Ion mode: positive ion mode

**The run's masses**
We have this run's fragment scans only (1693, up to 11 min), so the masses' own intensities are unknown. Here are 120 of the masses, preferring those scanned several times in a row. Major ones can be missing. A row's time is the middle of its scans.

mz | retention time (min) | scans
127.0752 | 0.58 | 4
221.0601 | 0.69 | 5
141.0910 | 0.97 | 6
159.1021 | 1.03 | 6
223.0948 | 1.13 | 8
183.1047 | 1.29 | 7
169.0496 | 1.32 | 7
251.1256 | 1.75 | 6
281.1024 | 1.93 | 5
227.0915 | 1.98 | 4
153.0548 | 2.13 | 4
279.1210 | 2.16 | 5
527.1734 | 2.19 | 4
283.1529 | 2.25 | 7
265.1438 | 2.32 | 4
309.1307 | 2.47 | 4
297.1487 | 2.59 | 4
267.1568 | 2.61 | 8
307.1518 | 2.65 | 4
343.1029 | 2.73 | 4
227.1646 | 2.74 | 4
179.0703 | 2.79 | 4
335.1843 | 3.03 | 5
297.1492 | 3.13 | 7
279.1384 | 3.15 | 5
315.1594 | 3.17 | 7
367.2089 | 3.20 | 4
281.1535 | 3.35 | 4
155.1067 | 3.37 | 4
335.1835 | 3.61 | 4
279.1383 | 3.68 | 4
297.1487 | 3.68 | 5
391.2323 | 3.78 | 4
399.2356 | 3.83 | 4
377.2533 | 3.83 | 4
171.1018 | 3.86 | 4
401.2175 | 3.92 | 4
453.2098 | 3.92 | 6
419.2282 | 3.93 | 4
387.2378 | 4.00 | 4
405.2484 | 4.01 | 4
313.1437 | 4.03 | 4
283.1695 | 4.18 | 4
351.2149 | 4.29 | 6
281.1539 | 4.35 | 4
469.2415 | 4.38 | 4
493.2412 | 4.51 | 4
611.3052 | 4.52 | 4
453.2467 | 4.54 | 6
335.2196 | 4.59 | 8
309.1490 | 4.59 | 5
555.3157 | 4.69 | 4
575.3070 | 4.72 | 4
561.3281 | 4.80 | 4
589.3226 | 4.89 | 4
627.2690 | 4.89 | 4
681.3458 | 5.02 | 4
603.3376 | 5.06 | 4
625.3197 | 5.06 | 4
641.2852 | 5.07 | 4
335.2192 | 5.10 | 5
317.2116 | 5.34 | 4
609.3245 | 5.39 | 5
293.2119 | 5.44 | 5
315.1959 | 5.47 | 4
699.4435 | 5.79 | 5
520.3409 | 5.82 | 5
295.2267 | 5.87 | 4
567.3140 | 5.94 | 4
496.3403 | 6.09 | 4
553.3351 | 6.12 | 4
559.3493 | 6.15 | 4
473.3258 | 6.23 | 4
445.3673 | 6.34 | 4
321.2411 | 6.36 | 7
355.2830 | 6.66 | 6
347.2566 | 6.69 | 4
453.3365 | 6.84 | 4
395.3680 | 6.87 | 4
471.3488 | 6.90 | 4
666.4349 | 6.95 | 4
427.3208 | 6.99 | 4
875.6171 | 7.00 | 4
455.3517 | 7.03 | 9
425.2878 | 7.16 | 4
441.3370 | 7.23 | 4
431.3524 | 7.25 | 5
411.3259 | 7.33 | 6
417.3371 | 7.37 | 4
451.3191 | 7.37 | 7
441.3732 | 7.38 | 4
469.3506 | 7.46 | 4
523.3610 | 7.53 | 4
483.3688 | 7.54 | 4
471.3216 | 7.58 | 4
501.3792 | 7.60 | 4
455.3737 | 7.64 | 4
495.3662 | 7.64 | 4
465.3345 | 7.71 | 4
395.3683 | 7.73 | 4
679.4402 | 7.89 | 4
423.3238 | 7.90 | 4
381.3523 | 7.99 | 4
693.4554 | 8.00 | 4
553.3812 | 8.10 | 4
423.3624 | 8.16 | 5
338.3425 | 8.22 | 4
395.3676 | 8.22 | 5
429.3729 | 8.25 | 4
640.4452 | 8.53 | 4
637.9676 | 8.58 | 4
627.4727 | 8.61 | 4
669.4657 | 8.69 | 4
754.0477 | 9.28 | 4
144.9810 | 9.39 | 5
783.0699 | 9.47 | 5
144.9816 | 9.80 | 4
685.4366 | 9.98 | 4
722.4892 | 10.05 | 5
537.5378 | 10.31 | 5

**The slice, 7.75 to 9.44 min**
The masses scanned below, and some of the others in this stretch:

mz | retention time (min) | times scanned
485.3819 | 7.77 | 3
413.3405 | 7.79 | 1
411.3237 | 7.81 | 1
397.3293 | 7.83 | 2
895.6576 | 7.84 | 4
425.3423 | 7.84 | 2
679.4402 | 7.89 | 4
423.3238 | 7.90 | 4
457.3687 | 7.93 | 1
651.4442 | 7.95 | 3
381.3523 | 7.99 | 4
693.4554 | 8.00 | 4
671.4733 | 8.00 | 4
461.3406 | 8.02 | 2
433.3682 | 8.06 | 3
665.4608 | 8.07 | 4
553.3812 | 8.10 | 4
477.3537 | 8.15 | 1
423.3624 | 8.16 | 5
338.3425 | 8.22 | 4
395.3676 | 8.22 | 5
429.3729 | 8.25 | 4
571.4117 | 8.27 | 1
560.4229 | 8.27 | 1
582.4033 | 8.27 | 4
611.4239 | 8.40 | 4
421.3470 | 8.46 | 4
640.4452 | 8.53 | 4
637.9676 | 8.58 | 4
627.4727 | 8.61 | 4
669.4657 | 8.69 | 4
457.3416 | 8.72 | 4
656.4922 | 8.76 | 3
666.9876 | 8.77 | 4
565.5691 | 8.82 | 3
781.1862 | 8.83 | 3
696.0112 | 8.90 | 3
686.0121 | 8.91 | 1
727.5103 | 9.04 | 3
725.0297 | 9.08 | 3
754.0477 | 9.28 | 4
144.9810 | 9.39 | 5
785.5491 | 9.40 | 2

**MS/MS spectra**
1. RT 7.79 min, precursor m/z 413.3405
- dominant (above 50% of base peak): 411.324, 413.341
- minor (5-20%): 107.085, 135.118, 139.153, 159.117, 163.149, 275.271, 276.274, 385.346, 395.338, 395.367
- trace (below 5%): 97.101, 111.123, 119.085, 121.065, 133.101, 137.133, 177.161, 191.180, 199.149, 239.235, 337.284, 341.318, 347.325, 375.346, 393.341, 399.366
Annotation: The ion is C28H45O2+. This scan alone may not settle the call.

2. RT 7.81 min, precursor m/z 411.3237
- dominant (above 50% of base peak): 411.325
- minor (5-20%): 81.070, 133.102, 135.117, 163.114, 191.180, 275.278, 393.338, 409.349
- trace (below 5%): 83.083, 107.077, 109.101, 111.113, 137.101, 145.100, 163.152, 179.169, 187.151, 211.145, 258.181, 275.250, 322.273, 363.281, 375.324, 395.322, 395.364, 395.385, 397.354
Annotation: Small ions: 135.117 C10H15+, 109.101 C8H13+, 81.070 C6H9+. No confident formula. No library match.

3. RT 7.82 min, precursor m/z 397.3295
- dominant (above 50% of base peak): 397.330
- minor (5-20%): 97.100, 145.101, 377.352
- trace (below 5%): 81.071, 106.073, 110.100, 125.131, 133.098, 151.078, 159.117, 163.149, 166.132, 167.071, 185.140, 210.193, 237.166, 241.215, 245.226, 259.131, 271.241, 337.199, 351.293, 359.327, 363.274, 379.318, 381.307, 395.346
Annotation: The ion is C22H46NaO4+. This ion alone may not settle the call.

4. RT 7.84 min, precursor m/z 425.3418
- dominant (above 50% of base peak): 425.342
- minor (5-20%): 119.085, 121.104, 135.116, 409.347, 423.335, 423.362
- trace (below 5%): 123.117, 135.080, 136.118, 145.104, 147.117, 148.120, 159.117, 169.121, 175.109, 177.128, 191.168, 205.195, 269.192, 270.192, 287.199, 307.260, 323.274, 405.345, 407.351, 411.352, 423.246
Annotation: Tentative composition C29H45O2+.

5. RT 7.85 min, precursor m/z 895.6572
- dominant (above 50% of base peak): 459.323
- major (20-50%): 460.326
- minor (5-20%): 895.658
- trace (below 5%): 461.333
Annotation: Tentative composition C60H88NaO4+. (p = 0.53)

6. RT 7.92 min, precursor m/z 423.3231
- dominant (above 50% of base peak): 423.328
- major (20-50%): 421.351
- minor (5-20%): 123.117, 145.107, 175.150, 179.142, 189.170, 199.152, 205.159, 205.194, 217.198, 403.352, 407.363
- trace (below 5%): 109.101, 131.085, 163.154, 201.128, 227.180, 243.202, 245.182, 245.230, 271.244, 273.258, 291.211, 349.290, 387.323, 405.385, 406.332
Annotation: Small ions: 131.085 C10H11+, 123.117 C9H15+, 109.101 C8H13+. No confident formula. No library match.

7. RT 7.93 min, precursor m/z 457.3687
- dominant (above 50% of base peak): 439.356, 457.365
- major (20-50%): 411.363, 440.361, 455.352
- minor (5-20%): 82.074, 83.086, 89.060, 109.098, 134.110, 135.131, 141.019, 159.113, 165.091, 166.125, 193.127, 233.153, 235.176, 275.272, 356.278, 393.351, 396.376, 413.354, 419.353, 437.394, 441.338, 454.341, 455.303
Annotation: The ion is C30H49O3+.

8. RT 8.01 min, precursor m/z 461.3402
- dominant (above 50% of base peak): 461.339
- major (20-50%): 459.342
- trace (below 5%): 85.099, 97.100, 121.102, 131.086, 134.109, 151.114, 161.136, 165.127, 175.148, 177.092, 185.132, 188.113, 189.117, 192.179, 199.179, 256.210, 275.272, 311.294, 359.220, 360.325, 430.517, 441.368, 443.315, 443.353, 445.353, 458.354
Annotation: Tentative composition C30H46NaO2+. This ion alone may not settle the call.

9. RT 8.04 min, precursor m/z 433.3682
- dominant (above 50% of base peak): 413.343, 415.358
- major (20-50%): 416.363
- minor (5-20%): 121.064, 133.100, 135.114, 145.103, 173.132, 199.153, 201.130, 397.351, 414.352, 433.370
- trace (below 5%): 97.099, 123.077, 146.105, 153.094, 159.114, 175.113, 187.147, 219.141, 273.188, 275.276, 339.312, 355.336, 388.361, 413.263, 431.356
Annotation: C28H49O3+; most likely C28H48O3 as [M+H]+. No structure assigned.

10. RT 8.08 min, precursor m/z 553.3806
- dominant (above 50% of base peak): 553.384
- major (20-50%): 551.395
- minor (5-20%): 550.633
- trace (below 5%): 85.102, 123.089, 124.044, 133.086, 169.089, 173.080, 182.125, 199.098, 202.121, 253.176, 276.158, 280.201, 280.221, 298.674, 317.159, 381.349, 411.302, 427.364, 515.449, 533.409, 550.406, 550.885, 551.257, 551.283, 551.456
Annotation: Small ions: 133.086 C6H13O3+, 85.102 C6H13+. No confident formula. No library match.

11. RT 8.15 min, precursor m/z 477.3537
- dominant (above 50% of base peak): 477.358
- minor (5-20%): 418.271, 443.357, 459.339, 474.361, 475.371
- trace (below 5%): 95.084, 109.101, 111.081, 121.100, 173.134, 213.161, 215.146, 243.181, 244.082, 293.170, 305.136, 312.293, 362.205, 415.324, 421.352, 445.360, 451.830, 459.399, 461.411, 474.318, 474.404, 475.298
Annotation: Small ions: 121.100 C9H13+, 109.101 C8H13+. No confident formula. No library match.

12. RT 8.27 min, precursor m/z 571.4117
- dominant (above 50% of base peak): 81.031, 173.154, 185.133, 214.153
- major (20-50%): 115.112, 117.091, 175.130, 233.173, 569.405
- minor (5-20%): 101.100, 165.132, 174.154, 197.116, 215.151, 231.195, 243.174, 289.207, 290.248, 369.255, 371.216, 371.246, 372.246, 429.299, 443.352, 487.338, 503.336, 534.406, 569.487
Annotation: Small ions: 173.154 C10H21O2+, 117.091 C6H13O2+, 115.112 C7H15O+. No confident formula. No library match.

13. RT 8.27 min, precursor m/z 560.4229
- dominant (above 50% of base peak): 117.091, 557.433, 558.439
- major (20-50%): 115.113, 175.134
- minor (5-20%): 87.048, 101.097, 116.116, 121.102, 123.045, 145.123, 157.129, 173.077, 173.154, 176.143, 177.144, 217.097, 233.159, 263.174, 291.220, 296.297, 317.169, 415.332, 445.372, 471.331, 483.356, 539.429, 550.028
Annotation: Small ions: 117.091 C6H13O2+. No confident formula. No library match.

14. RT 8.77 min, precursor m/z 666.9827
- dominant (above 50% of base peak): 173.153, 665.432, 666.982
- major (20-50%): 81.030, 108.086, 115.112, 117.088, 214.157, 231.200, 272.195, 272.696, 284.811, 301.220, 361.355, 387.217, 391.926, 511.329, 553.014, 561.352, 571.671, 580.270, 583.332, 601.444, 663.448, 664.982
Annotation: Small ions: 173.153 C10H21O2+, 115.112 C7H15O+. No confident formula. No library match.

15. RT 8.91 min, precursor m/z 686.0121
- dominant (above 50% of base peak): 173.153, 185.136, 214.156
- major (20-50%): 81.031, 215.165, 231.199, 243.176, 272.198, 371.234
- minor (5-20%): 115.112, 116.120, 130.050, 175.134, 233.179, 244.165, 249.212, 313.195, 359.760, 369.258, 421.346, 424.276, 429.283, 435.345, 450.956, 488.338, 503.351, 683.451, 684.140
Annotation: Small ions: 130.050 C5H8NO3+, 115.112 C7H15O+. No confident formula. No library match.

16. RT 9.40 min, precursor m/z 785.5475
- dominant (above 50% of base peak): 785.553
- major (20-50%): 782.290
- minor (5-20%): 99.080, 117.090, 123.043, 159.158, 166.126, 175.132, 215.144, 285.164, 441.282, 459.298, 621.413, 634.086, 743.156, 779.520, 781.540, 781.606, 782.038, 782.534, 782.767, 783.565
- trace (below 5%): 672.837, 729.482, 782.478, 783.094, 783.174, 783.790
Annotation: Mass differences fit C4H8 to 729.482. No confident formula. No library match.

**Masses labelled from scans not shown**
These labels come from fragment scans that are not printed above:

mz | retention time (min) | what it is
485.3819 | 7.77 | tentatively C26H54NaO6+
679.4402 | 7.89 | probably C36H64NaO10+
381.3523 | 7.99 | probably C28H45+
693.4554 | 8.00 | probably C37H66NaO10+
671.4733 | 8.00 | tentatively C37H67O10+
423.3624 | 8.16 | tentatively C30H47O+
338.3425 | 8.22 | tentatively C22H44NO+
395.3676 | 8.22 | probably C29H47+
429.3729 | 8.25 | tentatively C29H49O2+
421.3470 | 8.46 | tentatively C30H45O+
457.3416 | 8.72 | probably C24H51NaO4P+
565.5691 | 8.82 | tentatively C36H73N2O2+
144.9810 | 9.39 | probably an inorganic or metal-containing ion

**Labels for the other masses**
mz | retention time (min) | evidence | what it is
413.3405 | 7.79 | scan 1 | probably C28H45O2+
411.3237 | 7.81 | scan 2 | no label
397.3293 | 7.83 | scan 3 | probably C22H46NaO4+
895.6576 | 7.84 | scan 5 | tentatively C60H88NaO4+
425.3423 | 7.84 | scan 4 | tentatively C29H45O2+
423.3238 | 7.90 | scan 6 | no label
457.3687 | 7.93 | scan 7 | probably C30H49O3+
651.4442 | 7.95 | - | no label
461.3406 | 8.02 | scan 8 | tentatively C30H46NaO2+
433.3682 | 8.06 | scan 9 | probably C28H48O3 [M+H]+
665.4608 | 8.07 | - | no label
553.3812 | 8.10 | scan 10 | no label
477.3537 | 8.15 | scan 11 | no label
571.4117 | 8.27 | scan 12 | no label
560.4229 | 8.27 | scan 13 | no label
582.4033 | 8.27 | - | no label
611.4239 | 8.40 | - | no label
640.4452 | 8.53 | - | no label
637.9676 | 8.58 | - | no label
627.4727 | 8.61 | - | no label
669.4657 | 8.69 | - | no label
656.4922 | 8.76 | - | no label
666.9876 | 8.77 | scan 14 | no label
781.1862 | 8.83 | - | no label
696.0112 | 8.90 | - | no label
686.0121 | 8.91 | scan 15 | no label
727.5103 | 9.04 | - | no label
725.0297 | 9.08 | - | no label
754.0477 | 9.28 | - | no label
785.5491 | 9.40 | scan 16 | no label